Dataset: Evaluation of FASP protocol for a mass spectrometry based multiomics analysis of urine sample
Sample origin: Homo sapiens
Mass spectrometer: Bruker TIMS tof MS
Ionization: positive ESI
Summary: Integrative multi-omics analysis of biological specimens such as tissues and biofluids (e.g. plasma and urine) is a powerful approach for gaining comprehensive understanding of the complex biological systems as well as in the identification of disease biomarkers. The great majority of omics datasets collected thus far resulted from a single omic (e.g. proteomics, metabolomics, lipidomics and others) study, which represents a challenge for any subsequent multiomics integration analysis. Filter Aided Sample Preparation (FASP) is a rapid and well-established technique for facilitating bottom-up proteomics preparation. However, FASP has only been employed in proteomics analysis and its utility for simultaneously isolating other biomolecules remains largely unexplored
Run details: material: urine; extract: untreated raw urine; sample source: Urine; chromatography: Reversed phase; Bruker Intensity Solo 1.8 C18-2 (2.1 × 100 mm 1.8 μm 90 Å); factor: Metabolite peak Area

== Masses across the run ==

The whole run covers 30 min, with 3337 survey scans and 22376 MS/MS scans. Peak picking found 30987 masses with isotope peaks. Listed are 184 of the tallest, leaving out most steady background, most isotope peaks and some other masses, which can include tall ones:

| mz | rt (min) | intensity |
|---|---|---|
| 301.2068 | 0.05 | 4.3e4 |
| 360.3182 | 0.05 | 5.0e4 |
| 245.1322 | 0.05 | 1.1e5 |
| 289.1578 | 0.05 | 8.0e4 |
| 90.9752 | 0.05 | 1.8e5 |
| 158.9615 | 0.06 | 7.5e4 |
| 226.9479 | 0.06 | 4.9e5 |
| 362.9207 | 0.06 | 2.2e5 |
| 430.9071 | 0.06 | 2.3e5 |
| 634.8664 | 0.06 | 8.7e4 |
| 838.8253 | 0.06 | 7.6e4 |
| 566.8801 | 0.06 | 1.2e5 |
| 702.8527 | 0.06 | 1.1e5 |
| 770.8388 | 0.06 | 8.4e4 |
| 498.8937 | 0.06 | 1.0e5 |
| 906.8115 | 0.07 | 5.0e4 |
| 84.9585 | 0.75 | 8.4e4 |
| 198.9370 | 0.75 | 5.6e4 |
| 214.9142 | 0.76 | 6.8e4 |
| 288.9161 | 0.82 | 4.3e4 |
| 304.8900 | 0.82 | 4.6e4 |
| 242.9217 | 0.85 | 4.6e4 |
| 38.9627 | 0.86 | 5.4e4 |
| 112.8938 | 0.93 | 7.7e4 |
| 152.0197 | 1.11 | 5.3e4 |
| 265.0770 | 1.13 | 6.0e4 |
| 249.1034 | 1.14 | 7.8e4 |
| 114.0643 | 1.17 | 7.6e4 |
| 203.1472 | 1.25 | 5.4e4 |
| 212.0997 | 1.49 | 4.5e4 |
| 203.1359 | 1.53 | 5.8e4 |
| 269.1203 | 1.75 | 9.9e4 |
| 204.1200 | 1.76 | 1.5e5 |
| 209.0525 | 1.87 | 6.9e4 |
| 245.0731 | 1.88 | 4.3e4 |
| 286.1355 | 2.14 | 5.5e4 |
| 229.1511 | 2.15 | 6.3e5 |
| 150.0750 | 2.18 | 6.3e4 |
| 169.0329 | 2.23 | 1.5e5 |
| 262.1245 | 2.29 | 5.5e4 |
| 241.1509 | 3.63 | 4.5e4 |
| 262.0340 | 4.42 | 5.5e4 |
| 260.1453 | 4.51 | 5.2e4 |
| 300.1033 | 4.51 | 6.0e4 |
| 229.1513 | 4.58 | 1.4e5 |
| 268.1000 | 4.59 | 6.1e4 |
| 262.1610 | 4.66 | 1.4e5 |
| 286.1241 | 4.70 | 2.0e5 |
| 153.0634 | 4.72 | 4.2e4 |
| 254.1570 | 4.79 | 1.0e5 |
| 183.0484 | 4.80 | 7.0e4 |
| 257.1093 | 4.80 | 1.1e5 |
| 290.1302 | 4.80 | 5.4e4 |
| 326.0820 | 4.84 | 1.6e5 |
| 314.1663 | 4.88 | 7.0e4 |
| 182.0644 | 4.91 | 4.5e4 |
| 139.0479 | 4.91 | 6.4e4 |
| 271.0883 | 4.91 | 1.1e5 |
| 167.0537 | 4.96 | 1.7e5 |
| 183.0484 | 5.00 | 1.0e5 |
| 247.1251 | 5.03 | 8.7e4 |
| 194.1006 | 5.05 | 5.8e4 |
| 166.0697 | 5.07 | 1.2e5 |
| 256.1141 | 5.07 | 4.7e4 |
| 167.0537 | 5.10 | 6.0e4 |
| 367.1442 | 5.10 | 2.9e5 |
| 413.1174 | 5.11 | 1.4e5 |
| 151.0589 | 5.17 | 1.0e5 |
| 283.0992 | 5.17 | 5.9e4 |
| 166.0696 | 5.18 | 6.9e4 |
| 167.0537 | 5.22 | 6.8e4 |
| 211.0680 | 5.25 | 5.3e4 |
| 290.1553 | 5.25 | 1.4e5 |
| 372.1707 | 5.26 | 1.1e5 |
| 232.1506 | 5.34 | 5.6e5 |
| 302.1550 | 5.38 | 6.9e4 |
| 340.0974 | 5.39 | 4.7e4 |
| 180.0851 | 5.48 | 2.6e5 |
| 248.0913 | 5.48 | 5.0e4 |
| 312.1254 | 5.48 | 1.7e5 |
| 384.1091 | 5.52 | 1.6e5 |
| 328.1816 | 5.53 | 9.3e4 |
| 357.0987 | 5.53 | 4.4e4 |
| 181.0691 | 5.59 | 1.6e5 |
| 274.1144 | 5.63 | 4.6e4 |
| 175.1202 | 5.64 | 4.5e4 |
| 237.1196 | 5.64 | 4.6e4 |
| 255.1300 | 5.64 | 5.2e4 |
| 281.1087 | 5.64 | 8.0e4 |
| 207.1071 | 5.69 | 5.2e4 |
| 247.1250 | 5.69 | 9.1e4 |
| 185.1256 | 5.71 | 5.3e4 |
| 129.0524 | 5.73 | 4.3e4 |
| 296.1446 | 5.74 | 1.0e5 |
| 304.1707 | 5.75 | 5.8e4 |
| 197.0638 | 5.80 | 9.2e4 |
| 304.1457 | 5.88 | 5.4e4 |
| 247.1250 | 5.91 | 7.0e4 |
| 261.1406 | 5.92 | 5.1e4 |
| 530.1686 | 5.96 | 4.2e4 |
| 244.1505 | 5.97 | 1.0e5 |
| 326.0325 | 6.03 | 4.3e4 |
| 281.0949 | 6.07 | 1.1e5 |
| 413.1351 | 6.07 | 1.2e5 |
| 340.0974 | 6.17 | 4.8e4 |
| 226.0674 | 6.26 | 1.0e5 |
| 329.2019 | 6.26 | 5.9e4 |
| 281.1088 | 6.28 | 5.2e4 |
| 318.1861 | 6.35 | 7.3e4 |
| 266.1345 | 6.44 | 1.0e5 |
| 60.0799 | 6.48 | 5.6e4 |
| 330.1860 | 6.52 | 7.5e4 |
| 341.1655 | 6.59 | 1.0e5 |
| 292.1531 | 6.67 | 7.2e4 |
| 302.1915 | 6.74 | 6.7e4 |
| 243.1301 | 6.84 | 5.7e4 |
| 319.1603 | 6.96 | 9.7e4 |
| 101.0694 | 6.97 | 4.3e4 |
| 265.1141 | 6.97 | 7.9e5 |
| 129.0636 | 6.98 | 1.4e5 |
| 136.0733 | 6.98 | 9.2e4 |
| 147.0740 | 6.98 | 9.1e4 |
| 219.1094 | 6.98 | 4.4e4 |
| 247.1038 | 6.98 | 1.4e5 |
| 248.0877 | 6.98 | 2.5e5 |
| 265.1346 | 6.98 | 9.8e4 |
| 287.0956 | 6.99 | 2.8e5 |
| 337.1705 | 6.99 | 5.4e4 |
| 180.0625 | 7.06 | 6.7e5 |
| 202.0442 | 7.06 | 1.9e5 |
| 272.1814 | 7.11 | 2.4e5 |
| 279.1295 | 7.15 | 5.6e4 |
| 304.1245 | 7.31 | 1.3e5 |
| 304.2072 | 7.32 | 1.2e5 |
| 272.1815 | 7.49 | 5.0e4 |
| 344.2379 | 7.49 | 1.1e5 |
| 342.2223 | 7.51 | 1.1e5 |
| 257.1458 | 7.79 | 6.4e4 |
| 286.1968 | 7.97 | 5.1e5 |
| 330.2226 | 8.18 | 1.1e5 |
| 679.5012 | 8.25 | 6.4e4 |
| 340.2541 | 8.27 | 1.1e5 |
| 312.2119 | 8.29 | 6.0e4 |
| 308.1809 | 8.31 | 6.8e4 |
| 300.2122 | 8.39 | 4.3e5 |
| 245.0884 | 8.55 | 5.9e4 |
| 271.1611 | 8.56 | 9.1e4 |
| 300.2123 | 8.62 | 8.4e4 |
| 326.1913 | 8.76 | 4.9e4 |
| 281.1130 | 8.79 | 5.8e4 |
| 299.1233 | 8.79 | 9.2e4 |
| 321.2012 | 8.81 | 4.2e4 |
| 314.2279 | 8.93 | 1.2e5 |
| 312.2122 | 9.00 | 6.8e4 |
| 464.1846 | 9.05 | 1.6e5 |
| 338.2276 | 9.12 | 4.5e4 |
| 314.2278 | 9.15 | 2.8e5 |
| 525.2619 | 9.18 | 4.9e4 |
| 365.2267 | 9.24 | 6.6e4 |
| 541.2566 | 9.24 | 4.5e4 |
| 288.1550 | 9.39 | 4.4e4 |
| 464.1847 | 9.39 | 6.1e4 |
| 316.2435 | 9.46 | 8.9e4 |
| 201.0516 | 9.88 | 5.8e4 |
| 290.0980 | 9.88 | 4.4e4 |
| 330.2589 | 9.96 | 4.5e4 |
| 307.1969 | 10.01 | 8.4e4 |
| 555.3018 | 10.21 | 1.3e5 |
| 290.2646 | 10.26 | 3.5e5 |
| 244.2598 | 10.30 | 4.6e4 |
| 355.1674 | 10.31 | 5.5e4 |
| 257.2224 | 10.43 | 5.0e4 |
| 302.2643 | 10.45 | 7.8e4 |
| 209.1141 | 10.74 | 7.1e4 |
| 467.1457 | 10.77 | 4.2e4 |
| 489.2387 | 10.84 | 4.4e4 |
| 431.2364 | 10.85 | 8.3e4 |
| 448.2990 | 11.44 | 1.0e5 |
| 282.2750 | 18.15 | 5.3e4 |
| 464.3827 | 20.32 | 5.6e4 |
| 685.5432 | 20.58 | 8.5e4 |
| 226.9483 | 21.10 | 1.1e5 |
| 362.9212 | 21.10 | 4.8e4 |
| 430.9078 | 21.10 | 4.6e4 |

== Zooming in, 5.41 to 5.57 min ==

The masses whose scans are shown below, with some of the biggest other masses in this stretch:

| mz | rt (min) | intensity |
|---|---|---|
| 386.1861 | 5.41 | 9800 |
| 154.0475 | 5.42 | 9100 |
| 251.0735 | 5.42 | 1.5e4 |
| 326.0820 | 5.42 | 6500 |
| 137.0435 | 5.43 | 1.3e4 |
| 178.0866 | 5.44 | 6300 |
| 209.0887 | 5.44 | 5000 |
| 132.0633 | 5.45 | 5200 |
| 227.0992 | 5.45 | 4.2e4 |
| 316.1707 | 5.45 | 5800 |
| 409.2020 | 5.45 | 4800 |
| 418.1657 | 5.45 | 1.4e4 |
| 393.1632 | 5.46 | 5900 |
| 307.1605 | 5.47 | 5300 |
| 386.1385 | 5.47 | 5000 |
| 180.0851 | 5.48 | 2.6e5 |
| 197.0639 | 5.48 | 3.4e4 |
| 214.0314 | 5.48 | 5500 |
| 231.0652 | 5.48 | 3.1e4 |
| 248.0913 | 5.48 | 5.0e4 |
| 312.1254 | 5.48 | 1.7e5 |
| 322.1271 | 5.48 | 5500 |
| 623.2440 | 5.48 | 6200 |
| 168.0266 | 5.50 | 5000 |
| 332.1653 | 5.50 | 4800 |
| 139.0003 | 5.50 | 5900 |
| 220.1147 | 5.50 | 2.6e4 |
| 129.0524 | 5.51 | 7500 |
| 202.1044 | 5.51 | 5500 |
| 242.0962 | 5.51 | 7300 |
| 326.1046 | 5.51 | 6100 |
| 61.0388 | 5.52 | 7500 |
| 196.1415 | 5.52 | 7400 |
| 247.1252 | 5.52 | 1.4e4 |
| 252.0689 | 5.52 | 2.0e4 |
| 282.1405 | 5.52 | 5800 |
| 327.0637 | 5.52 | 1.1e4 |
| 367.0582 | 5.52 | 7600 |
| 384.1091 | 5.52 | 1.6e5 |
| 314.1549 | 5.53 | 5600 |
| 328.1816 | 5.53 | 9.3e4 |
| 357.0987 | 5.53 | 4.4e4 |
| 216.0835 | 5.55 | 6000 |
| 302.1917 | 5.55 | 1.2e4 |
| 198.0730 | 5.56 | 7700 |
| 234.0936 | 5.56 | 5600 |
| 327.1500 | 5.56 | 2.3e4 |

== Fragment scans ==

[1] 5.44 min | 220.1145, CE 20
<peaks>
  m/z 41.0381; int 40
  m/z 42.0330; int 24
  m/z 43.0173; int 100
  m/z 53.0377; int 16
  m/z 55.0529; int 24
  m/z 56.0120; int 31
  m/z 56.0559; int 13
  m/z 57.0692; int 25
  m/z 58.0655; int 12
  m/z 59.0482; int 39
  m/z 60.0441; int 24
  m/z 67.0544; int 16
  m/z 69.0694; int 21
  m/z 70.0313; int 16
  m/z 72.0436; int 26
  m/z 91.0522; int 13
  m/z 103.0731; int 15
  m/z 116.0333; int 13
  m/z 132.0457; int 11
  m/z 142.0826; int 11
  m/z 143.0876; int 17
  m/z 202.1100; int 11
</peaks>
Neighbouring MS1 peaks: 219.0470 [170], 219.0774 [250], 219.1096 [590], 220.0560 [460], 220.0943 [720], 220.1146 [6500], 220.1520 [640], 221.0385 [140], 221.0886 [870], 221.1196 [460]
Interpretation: [M+H]+ of C9H17NO5; best candidate, uncertain: pantothenic acid, CC(C)(CO)C(O)C(=O)NCCC(=O)O. Estimated probability 0.58.
Chance of each structure for C9H17NO5 [M+H]+: 58% pantothenic acid, CC(C)(CO)C(O)C(=O)NCCC(=O)O; 42% none of these
Peak assignments: 41.0381 C3H5+ loss of C6H13NO5; 42.0330 C2H4N+ loss of C7H14O5; 43.0173 C2H3O+ loss of C7H15NO4; 53.0377 C4H5+ loss of C5H13NO5; 55.0529 C4H7+ loss of C5H11NO5; 56.0120 C2H2NO+ loss of C7H16O4; 57.0692 C4H9+ loss of C5H9NO5; 58.0655 C3H8N+ loss of C6H10O5; 59.0482 C3H7O+ loss of C6H11NO4; 60.0441 C2H6NO+ loss of C7H12O4; 67.0544 C5H7+ loss of C4H11NO5; 69.0694 C5H9+ loss of C4H9NO5; 72.0436 C3H6NO+ loss of C6H12O4; 91.0522 C7H7+; 103.0731 C5H11O2+ loss of C4H7NO3; 116.0333 C4H6NO3+ loss of C5H12O2

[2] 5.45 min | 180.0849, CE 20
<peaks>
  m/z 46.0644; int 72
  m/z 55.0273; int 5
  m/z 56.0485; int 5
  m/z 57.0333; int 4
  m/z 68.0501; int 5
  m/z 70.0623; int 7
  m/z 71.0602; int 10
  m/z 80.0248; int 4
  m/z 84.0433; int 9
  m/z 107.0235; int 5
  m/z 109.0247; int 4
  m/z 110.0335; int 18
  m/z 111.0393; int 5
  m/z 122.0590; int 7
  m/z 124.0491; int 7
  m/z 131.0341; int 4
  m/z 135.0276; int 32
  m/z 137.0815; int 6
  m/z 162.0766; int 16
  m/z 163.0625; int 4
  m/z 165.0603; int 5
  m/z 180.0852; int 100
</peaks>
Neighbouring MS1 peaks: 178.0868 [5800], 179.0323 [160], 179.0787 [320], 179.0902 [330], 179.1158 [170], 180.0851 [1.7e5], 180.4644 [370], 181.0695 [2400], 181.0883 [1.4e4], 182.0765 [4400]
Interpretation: Likely formula C7H9N5O ([M+H]+, ion C7H10N5O+). Estimated probability 0.96.
Chance of each structure for C7H9N5O [M+H]+: 52% CN(C)c1nc2nc[nH]c2c(=O)[nH]1; 18% 6-(dimethylamino)-3,5-dihydropurin-2-one, CN(C)C1=NC(=O)NC2=NC=NC21; 30% none of these
Peak assignments: 55.0273 C2H3N2+ loss of C5H7N3O; 56.0485 C3H6N+ loss of C4H4N4O; 57.0333 C3H5O+ loss of C4H5N5; 68.0501 C4H6N+ loss of C3H4N4O; 71.0602 C3H7N2+ loss of C4H3N3O; 80.0248 C3H2N3+ loss of C4H8N2O; 84.0433 C4H6NO+ loss of C3H4N4; 107.0235 C5H3N2O+ loss of C2H7N3; 110.0335 C4H4N3O+ loss of C3H6N2; 124.0491 C5H6N3O+ loss of C2H4N2; 135.0276 C5H3N4O+ loss of C2H7N; 137.0815 C6H9N4+ loss of HNCO; 162.0766 C7H8N5+ loss of H2O; 163.0625 C7H7N4O+ loss of NH3; 180.0852 precursor

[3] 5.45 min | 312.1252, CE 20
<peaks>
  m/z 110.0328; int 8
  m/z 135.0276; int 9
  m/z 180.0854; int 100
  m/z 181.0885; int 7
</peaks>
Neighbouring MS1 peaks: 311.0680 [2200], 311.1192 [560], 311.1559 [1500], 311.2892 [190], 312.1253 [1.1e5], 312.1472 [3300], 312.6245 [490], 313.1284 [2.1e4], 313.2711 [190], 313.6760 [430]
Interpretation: [M+H]+ of C12H17N5O5, probably N2,N2-Dimethylguanosine, CN(C)c1nc2c(ncn2C2OC(CO)C(O)C2O)c(=O)[nH]1. Estimated probability 0.88.
Chance of each structure for C12H17N5O5 [M+H]+: 88% N2,N2-Dimethylguanosine, CN(C)c1nc2c(ncn2C2OC(CO)C(O)C2O)c(=O)[nH]1; 12% none of these
Peak assignments: 110.0328 C4H4N3O+

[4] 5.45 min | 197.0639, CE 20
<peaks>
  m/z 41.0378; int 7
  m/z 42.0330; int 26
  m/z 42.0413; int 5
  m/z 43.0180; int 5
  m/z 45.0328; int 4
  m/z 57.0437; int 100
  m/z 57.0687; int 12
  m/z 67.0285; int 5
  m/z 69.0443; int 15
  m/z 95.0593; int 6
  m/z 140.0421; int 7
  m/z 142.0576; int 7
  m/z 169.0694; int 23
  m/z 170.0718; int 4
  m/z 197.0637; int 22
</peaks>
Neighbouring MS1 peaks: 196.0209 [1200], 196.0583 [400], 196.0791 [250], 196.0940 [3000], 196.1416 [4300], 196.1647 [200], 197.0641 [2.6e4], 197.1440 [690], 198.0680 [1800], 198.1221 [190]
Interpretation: Likely formula C7H8N4O3 ([M+H]+, ion C7H9N4O3+). Estimated probability 0.97.
Chance of each structure for C7H8N4O3 [M+H]+: 45% 1,3-dimethyluric acid, Cn1c(=O)c2[nH]c(=O)[nH]c2n(C)c1=O; 7% 1,9-dimethyluric acid, Cn1c(=O)[nH]c2c([nH]c(=O)n2C)c1=O; 4% CN1C(=O)NC2=NC(=O)N(C)C2C1=O; 44% none of these
Peak assignments: 41.0378 C3H5+ loss of C4H4N4O3; 42.0330 C2H4N+ loss of C5H5N3O3; 43.0180 C2H3O+ loss of C5H6N4O2; 45.0328 C2H5O+ loss of C5H4N4O2; 57.0437 C2H5N2+ loss of C5H4N2O3; 57.0687 C4H9+ loss of C3N4O3; 67.0285 C3H3N2+ loss of C4H6N2O3; 69.0443 C3H5N2+ loss of C4H4N2O3; 95.0593 C5H7N2+ loss of C2H2N2O3; 169.0694 C6H9N4O2+ loss of CO; 197.0637 precursor

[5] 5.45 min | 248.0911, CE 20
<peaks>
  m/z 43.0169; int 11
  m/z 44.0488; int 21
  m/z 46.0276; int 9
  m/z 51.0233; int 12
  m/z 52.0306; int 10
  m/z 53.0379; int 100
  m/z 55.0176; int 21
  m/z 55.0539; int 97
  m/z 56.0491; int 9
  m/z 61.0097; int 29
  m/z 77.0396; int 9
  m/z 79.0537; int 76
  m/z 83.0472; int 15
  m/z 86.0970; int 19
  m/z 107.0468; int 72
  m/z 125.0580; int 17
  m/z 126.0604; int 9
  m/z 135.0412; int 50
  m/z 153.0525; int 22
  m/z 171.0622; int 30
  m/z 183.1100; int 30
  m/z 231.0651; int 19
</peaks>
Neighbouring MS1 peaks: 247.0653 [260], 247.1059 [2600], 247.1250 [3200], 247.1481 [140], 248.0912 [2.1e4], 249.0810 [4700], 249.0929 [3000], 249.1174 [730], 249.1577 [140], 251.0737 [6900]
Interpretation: Best ion formula, uncertain: C10H18NO4S+. Estimated probability 0.61.
Peak assignments: 43.0169 C2H3O+; 44.0488 C2H6N+; 46.0276 CH4NO+; 51.0233 C4H3+ loss of C6H15NO4S; 53.0379 C4H5+ loss of C6H13NO4S; 55.0176 C3H3O+ loss of C7H15NO3S; 55.0539 C4H7+ loss of C6H11NO4S; 56.0491 C3H6N+ loss of C7H12O4S; 61.0097 C2H5S+ loss of C8H13NO4; 77.0396 C6H5+; 79.0537 C6H7+ loss of C4H11NO4S; 83.0472 C5H7O+ loss of C5H11NO3S; 86.0970 C5H12N+ loss of C5H6O4S; 107.0468 C7H7O+; 125.0580 C7H9O2+ loss of C3H9NO2S; 153.0525 C8H9O3+; 231.0651 C10H15O4S+ loss of NH3

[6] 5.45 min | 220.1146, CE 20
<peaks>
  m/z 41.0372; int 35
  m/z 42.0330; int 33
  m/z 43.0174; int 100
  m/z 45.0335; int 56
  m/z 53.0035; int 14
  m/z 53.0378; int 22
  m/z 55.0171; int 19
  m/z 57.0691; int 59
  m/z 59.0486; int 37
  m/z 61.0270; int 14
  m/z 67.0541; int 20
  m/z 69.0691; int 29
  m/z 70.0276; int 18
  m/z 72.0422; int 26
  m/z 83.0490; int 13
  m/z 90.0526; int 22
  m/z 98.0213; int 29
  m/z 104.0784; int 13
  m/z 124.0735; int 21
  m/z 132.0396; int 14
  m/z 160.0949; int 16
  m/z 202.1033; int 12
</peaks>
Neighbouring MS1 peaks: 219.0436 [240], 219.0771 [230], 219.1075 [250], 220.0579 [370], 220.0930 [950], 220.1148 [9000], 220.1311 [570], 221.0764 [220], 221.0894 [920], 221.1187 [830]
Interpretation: Likely formula C9H17NO5 ([M+H]+, ion C9H18NO5+). Estimated probability 0.95.
Chance of each structure for C9H17NO5 [M+H]+: 22% pantothenic acid, CC(C)(CO)C(O)C(=O)NCCC(=O)O; 78% none of these
Peak assignments: 41.0372 C3H5+ loss of C6H13NO5; 42.0330 C2H4N+ loss of C7H14O5; 43.0174 C2H3O+ loss of C7H15NO4; 45.0335 C2H5O+ loss of C7H13NO4; 53.0035 C3HO+; 53.0378 C4H5+ loss of C5H13NO5; 55.0171 C3H3O+ loss of C6H15NO4; 57.0691 C4H9+ loss of C5H9NO5; 59.0486 C3H7O+ loss of C6H11NO4; 61.0270 C2H5O2+ loss of C7H13NO3; 67.0541 C5H7+ loss of C4H11NO5; 69.0691 C5H9+ loss of C4H9NO5; 70.0276 C3H4NO+ loss of C6H14O4; 72.0422 C3H6NO+ loss of C6H12O4; 83.0490 C5H7O+ loss of C4H11NO4; 90.0526 C3H8NO2+ loss of C6H10O3; 98.0213 C4H4NO2+; 124.0735 C7H10NO+; 160.0949 C7H14NO3+ loss of C2H4O2

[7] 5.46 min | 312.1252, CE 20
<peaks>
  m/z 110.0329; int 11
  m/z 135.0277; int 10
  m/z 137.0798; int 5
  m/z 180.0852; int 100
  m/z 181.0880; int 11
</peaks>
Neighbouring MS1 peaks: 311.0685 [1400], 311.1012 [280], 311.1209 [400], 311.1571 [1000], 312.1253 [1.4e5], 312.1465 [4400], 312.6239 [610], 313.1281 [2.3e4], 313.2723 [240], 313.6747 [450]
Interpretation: [M+H]+ of C12H17N5O5, probably N2,N2-Dimethylguanosine, CN(C)c1nc2c(ncn2C2OC(CO)C(O)C2O)c(=O)[nH]1. Estimated probability 0.88.
Chance of each structure for C12H17N5O5 [M+H]+: 88% N2,N2-Dimethylguanosine, CN(C)c1nc2c(ncn2C2OC(CO)C(O)C2O)c(=O)[nH]1; 12% none of these
Peak assignments: 110.0329 C4H4N3O+

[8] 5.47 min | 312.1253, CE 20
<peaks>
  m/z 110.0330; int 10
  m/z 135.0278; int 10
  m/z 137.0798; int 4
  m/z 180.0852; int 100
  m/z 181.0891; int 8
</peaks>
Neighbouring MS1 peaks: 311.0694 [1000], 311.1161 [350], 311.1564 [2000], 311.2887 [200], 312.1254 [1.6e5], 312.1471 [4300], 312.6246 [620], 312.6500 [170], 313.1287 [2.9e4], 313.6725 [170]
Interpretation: [M+H]+ of C12H17N5O5, probably N2,N2-Dimethylguanosine, CN(C)c1nc2c(ncn2C2OC(CO)C(O)C2O)c(=O)[nH]1. Estimated probability 0.88. Likely class: Purine nucleosides.
Chance of each structure for C12H17N5O5 [M+H]+: 88% N2,N2-Dimethylguanosine, CN(C)c1nc2c(ncn2C2OC(CO)C(O)C2O)c(=O)[nH]1; 12% none of these
Peak assignments: 110.0330 C4H4N3O+

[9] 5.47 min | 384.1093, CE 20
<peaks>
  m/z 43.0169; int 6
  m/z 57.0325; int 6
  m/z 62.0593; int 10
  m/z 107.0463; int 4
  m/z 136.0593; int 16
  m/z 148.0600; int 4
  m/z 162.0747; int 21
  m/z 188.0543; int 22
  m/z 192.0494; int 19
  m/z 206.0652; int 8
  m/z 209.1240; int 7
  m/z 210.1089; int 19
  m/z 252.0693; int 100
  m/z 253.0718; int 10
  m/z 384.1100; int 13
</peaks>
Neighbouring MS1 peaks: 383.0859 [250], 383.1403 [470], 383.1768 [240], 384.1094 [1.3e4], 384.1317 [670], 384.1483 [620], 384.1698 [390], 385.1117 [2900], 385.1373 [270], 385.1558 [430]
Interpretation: Tentatively S-N6-succinyladenosine, O=C(O)CC(Nc1ncnc2c1ncn2C1OC(CO)C(O)C1O)C(=O)O or a related isomer (C14H17N5O8, [M+H]+). This scan alone may not settle the call. Estimated probability 0.70.
Chance of each structure for C14H17N5O8 [M+H]+: 27% S-N6-succinyladenosine, O=C(O)CC(Nc1ncnc2c1ncn2C1OC(CO)C(O)C1O)C(=O)O; 73% none of these
Peak assignments: 43.0169 C2H3O+; 57.0325 C3H5O+; 62.0593 C2H8NO+; 107.0463 C2H7N2O3+; 384.1100 precursor

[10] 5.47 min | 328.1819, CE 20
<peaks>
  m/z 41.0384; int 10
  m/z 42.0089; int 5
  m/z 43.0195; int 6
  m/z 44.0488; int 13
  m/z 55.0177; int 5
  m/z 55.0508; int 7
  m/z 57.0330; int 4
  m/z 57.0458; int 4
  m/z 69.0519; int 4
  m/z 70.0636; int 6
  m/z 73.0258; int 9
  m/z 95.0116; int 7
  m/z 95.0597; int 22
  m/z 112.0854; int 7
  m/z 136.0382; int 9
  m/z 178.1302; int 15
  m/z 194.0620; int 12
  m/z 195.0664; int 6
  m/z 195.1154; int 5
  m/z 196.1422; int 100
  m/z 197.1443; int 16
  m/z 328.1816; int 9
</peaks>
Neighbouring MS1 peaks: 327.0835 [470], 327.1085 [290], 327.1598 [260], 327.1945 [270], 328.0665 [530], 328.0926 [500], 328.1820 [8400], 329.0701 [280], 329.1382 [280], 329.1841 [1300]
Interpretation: Likely formula C15H25N3O5 ([M+H]+, ion C15H26N3O5+). This scan alone may not settle the call. Estimated probability 0.77.
Peak assignments: 41.0384 C3H5+; 43.0195 C2H3O+; 44.0488 C2H6N+; 55.0177 C3H3O+; 57.0330 C3H5O+; 57.0458 C2H5N2+; 70.0636 C4H8N+; 95.0116 C5H3O2+; 95.0597 C5H7N2+; 112.0854 C5H10N3+; 136.0382 C7H6NO2+ loss of C8H20N2O3; 196.1422 C10H18N3O+ loss of C5H8O4; 328.1816 precursor

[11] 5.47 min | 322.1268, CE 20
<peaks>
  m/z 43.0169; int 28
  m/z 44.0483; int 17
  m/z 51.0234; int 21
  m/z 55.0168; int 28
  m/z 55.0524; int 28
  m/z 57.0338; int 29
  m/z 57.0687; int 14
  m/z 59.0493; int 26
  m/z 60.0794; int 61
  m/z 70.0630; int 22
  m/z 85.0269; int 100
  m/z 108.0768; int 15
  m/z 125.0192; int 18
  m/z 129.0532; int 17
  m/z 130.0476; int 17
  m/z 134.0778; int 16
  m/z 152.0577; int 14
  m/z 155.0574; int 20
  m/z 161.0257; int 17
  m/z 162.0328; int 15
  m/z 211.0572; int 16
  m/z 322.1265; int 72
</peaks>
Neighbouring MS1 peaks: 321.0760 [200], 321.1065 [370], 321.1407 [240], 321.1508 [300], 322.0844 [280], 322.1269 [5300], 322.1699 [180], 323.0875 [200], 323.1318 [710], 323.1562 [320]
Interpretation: Fragments with one fitting formula: 70.0630 C4H8N+, 60.0794 C3H10N+, 59.0493 C3H7O+, 57.0687 C4H9+, 57.0338 C3H5O+, 55.0524 C4H7+, 55.0168 C3H3O+, 51.0234 C4H3+, 44.0483 C2H6N+, 43.0169 C2H3O+. Often a marker: 70.0630 (proline immonium); isomers are possible. Formula: undetermined. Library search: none.

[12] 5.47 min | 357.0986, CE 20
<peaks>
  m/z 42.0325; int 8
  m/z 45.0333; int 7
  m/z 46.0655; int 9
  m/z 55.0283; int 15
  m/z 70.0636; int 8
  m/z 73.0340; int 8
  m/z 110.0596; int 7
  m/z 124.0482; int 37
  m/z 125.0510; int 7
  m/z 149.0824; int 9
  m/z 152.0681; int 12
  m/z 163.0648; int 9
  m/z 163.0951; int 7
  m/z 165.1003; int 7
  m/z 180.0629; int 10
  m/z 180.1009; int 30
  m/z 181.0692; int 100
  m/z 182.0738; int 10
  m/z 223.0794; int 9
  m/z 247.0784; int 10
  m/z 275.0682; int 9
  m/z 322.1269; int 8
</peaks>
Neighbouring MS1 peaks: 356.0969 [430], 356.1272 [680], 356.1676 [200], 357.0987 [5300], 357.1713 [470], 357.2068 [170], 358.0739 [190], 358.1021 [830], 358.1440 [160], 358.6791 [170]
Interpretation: Likely formula C13H16N4O8 ([M+H]+, ion C13H17N4O8+). This scan alone may not settle the call. Estimated probability 0.75.
Peak assignments: 42.0325 C2H4N+; 45.0333 C2H5O+; 46.0655 C2H8N+; 55.0283 C2H3N2+; 70.0636 C4H8N+; 110.0596 C6H8NO+; 124.0482 C5H6N3O+; 149.0824 C7H9N4+; 165.1003 C9H13N2O+ loss of C4H4N2O7; 180.1009 C10H14NO2+ loss of C3H3N3O6

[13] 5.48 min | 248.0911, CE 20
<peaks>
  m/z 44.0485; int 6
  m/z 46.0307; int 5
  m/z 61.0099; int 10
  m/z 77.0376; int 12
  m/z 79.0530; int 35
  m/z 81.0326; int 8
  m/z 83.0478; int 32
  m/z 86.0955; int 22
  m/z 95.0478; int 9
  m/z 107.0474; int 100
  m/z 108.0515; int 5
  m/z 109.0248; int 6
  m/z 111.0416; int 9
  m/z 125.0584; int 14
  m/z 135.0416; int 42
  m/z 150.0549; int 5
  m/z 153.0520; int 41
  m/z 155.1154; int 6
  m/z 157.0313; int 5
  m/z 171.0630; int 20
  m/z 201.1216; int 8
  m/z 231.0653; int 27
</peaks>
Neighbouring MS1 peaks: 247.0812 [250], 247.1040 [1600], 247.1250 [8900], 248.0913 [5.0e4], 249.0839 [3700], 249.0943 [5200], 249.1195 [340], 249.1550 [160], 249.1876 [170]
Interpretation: Best ion formula, uncertain: C10H18NO4S+. Estimated probability 0.80.
Peak assignments: 44.0485 C2H6N+; 61.0099 C2H5S+ loss of C8H13NO4; 77.0376 C6H5+; 79.0530 C6H7+ loss of C4H11NO4S; 81.0326 C5H5O+ loss of C5H13NO3S; 83.0478 C5H7O+ loss of C5H11NO3S; 86.0955 C5H12N+ loss of C5H6O4S; 95.0478 C6H7O+ loss of C4H11NO3S; 107.0474 C7H7O+; 125.0584 C7H9O2+ loss of C3H9NO2S; 135.0416 C8H7O2+; 150.0549 C8H8NO2+; 153.0520 C8H9O3+; 157.0313 C7H9O2S+ loss of C3H9NO2; 171.0630 C8H11O4+ loss of C2H7NS; 231.0653 C10H15O4S+ loss of NH3

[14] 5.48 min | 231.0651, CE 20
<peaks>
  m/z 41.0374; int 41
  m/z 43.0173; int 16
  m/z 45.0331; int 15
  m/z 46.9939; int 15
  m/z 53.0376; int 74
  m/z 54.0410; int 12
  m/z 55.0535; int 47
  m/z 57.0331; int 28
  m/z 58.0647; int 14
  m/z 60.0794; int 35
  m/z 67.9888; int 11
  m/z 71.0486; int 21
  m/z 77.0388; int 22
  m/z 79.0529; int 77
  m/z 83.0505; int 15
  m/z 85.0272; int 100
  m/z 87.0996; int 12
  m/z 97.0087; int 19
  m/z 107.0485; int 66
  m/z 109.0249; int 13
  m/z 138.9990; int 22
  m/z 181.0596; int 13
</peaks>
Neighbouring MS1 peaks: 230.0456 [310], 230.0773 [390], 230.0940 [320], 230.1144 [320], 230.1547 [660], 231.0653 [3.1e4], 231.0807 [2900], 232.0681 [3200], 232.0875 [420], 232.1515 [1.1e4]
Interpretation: Comes out with scan 5, which has this ion among its fragments, so it may be a piece formed before the scan. From this scan alone: Best ion formula, uncertain: C10H15O4S+. This scan alone may not settle the call. Estimated probability 0.78.
Peak assignments: 41.0374 C3H5+ loss of C7H10O4S; 43.0173 C2H3O+ loss of C8H12O3S; 45.0331 C2H5O+ loss of C8H10O3S; 46.9939 CH3S+ loss of C9H12O4; 53.0376 C4H5+ loss of C6H10O4S; 55.0535 C4H7+ loss of C6H8O4S; 57.0331 C3H5O+ loss of C7H10O3S; 71.0486 C4H7O+ loss of C6H8O3S; 77.0388 C6H5+ loss of C4H10O4S; 79.0529 C6H7+ loss of C4H8O4S; 83.0505 C5H7O+ loss of C5H8O3S; 85.0272 C4H5O2+ loss of C6H10O2S; 97.0087 C5H5S+ loss of C5H10O4; 107.0485 C7H7O+ loss of C3H8O3S

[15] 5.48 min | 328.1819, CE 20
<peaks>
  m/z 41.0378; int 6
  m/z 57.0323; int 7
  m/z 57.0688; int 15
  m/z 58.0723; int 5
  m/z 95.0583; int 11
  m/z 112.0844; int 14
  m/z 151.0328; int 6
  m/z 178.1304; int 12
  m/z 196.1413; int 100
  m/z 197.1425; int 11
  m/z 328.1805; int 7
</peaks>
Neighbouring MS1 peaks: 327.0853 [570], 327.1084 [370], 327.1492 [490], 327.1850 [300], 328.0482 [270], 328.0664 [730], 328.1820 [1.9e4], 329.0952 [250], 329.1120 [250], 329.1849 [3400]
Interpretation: Best ion formula, uncertain: C15H26N3O5+. Estimated probability 0.61.
Peak assignments: 41.0378 C3H5+; 57.0323 C3H5O+; 57.0688 C4H9+; 95.0583 C5H7N2+; 112.0844 C5H10N3+; 151.0328 C3H7N2O5+ loss of C12H19N; 196.1413 C10H18N3O+ loss of C5H8O4

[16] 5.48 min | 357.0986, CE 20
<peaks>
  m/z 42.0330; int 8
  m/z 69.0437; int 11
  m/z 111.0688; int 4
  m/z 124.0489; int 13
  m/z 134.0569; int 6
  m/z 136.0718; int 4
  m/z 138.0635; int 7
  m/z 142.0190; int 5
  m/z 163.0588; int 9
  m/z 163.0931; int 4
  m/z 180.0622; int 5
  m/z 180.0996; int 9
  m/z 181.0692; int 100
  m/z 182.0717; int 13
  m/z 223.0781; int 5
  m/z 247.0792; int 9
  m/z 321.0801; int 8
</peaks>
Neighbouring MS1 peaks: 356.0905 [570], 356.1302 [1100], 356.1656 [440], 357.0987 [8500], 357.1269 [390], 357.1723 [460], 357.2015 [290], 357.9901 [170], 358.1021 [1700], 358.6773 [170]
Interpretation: Likely formula C13H16N4O8 ([M+H]+, ion C13H17N4O8+). Estimated probability 0.76.
Peak assignments: 42.0330 C2H4N+; 69.0437 C3H5N2+; 124.0489 C5H6N3O+; 136.0718 C3H10N3O3+; 321.0801 C13H13N4O6+ loss of 2 H2O

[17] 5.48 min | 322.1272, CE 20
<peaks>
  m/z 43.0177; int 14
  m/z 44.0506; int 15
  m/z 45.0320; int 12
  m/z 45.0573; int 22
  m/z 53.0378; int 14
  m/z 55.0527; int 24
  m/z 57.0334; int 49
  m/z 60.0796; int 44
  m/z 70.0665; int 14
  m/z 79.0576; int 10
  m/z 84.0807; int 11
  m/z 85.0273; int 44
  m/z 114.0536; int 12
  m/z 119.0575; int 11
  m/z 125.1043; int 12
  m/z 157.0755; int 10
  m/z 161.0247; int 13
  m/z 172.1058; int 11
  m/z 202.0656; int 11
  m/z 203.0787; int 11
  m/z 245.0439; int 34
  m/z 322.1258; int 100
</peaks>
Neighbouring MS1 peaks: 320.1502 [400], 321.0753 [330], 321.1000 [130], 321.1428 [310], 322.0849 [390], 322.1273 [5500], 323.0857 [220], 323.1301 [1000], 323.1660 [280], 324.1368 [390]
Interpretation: Formula candidates: C16H20NO6+, score 0.67. Top candidate: [M+H]+ of C16H19NO6. Under C16H20NO6+: peaks explained: 245.0439 C13H9O5+, 202.0656 C15H8N+, 114.0536 C5H8NO2+, 85.0273 C4H5O2+, 84.0807 C5H10N+, 70.0665 C4H8N+, 60.0796 C3H10N+, 57.0334 C3H5O+, 55.0527 C4H7+, 53.0378 C4H5+, 45.0320 C2H5O+, 44.0506 C2H6N+, 43.0177 C2H3O+. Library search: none.

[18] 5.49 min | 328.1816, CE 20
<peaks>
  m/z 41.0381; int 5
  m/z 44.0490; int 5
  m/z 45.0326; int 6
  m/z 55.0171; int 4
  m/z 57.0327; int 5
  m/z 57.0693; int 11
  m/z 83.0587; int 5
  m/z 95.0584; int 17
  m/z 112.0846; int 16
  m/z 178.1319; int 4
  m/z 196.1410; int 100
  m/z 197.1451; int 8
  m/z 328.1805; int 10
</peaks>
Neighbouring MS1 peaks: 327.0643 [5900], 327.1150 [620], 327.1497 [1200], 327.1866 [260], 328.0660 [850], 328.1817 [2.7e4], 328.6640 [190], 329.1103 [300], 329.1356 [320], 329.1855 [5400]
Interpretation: Likely formula C15H25N3O5 ([M+H]+, ion C15H26N3O5+).

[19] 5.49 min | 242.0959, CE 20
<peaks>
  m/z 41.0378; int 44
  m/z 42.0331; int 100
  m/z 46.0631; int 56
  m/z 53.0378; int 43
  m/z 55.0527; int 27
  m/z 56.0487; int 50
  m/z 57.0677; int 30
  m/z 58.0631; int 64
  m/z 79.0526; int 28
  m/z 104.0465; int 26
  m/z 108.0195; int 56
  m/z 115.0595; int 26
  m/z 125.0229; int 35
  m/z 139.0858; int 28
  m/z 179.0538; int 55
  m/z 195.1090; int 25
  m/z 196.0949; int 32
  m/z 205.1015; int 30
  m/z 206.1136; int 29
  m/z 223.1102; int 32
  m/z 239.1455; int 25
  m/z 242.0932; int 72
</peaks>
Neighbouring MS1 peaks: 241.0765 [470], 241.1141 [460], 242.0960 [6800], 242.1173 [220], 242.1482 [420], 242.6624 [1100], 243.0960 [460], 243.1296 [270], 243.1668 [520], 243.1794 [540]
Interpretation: Elutes with scan 1, and together they fit one molecule, C9H17NO5, as [M+H]+ there and [M+Na]+ here. Going by this scan only: Fragments with one fitting formula: 58.0631 C3H8N+, 57.0677 C4H9+, 56.0487 C3H6N+, 55.0527 C4H7+, 46.0631 C2H8N+, 42.0331 C2H4N+, 41.0378 C3H5+. Formula: undetermined. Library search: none.

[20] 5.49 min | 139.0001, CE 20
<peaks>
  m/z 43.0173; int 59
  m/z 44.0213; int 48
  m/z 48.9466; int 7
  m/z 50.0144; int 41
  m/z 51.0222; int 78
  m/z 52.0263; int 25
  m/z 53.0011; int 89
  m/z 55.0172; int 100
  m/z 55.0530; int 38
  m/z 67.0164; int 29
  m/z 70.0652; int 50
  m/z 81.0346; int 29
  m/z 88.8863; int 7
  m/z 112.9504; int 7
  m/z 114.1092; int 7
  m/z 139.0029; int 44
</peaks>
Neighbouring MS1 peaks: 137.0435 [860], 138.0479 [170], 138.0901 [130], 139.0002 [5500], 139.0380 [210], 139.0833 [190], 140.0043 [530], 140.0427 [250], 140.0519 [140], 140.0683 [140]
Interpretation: Neutral losses: C3H2O3 to 53.0011. Fragments with one fitting formula: 55.0172 C3H3O+, 43.0173 C2H3O+. Formula: undetermined. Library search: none.

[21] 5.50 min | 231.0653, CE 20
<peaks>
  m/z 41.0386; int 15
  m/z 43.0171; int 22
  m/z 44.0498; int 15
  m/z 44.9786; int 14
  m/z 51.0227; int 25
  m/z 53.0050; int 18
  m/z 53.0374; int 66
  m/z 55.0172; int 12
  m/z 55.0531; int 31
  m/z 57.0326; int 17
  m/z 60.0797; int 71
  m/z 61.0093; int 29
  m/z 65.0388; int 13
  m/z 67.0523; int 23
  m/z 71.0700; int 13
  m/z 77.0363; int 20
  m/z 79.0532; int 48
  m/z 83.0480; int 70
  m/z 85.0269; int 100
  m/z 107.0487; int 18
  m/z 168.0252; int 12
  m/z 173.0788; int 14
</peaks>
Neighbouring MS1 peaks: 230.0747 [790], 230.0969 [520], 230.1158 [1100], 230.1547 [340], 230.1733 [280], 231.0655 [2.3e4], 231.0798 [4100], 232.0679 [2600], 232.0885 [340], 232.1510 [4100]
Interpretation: Comes out with scan 5, which has this ion among its fragments, so it may be a piece formed before the scan. From this scan alone: Best ion formula, uncertain: C10H15O4S+. This scan alone may not settle the call. Estimated probability 0.79.
Peak assignments: 41.0386 C3H5+ loss of C7H10O4S; 43.0171 C2H3O+ loss of C8H12O3S; 44.9786 CHS+ loss of C9H14O4; 51.0227 C4H3+ loss of C6H12O4S; 53.0374 C4H5+ loss of C6H10O4S; 55.0172 C3H3O+ loss of C7H12O3S; 55.0531 C4H7+ loss of C6H8O4S; 57.0326 C3H5O+ loss of C7H10O3S; 61.0093 C2H5S+ loss of C8H10O4; 65.0388 C5H5+ loss of C5H10O4S; 67.0523 C5H7+ loss of C5H8O4S; 77.0363 C6H5+ loss of C4H10O4S; 79.0532 C6H7+ loss of C4H8O4S; 83.0480 C5H7O+ loss of C5H8O3S; 85.0269 C4H5O2+ loss of C6H10O2S; 107.0487 C7H7O+ loss of C3H8O3S; 173.0788 C8H13O4+ loss of C2H2S

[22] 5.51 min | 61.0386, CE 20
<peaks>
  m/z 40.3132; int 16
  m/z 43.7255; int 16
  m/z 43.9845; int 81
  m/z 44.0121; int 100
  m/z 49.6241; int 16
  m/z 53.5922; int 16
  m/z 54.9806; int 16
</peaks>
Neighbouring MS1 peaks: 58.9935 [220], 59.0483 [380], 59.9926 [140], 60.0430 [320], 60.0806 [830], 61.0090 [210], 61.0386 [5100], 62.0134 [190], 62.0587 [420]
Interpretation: Best ion formula, uncertain: CH5N2O+.

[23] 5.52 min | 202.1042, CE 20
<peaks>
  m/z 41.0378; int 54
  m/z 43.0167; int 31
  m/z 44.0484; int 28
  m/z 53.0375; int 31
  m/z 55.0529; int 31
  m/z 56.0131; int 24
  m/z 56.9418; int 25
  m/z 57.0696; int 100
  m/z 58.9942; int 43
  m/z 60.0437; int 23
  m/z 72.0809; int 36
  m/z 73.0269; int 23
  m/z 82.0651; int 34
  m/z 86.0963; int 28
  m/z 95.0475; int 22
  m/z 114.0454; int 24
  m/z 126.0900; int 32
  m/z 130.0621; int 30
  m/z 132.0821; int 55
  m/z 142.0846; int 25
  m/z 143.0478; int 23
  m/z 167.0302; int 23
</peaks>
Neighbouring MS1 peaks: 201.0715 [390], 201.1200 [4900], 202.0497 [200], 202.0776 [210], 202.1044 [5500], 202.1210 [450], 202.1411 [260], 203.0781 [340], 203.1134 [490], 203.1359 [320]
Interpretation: Best ion formula, uncertain: C9H16NO4+. This scan alone may not settle the call. Estimated probability 0.82.
Chance of each structure for C9H17NO5 [M+H-H2O]+: 17% pantothenic acid, CC(C)(CO)C(O)C(=O)NCCC(=O)O; 83% none of these
Peak assignments: 41.0378 C3H5+ loss of C6H11NO4; 43.0167 C2H3O+ loss of C7H13NO3; 44.0484 C2H6N+ loss of C7H10O4; 53.0375 C4H5+ loss of C5H11NO4; 55.0529 C4H7+ loss of C5H9NO4; 56.0131 C2H2NO+ loss of C7H14O3; 57.0696 C4H9+ loss of C5H7NO4; 60.0437 C2H6NO+ loss of C7H10O3; 72.0809 C4H10N+ loss of C5H6O4; 73.0269 C3H5O2+ loss of C6H11NO2; 82.0651 C5H8N+ loss of C4H8O4; 86.0963 C5H12N+ loss of C4H4O4; 95.0475 C6H7O+ loss of C3H9NO3; 126.0900 C7H12NO+ loss of C2H4O3; 142.0846 C7H12NO2+ loss of C2H4O2

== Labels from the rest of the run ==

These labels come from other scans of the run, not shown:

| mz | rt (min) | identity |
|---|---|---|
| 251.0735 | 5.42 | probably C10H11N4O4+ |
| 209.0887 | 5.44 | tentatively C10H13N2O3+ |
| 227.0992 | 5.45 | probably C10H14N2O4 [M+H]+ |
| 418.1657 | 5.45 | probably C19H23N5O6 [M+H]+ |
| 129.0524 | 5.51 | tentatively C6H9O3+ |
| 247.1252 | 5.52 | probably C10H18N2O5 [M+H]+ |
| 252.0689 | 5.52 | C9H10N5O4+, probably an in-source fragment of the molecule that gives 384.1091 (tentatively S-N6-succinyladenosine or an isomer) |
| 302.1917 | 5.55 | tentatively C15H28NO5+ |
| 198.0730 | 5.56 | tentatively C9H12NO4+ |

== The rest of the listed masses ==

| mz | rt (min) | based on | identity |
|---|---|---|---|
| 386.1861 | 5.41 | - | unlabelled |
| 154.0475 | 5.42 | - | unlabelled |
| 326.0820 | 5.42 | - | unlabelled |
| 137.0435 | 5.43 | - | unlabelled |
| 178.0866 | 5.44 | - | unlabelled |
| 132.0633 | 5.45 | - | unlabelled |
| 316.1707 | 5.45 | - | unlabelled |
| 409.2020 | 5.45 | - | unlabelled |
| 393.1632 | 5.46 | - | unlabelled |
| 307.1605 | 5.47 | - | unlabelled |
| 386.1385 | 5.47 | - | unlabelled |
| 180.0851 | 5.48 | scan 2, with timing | C7H10N5O+, probably an in-source fragment of the molecule that gives 312.1254 (likely N2,N2-Dimethylguanosine) |
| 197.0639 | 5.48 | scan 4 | probably C7H8N4O3 [M+H]+ |
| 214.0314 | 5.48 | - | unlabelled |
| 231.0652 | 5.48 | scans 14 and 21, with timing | C10H15O4S+, probably an in-source fragment of the molecule that gives 248.0913 (tentatively C10H18NO4S+) |
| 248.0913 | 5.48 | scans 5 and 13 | tentatively C10H18NO4S+ |
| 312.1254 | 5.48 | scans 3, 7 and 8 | likely N2,N2-Dimethylguanosine, C12H17N5O5 [M+H]+ |
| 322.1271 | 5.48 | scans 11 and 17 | unlabelled |
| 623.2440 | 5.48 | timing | probably [2M+H]+ of the molecule that gives 312.1254 (likely N2,N2-Dimethylguanosine) |
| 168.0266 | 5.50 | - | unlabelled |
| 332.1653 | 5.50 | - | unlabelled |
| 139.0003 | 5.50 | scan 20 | unlabelled |
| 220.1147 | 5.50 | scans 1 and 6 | tentatively pantothenic acid, C9H17NO5 [M+H]+ |
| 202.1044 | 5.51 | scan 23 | tentatively C9H16NO4+ |
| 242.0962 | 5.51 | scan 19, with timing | probably [M+Na]+ of the molecule that gives 220.1147 (tentatively pantothenic acid) |
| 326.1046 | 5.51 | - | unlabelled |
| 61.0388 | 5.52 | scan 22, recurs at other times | tentatively CH5N2O+ (perhaps background, or a peak's tail) |
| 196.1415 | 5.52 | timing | probably an in-source fragment of the molecule that gives 328.1816 (C15H25N3O5) |
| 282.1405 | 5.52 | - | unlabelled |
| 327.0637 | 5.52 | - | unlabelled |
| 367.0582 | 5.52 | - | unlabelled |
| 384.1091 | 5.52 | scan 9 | tentatively S-N6-succinyladenosine or an isomer, C14H17N5O8 [M+H]+ |
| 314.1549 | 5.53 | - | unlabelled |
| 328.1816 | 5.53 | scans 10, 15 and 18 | probably C15H25N3O5 [M+H]+ |
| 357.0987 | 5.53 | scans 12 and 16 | probably C13H16N4O8 [M+H]+ |
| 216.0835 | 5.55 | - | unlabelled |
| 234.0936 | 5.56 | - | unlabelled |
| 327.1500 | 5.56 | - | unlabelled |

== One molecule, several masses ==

- At 5.48 min, 3 masses probably come from one molecule, likely N2,N2-Dimethylguanosine (C12H17N5O5): 312.1254 [M+H]+, 623.2440 [2M+H]+ and 180.0851 fragment.
- At 5.50 min, 2 masses probably come from one molecule, tentatively pantothenic acid (C9H17NO5): 220.1147 [M+H]+ and 242.0962 [M+Na]+.
- At 5.52 min, 2 masses probably come from one molecule, tentatively S-N6-succinyladenosine or an isomer (C14H17N5O8): 384.1091 [M+H]+ and 252.0689 fragment.
- At 5.53 min, 2 masses probably come from one molecule, C15H25N3O5: 328.1816 [M+H]+ and 196.1415 fragment.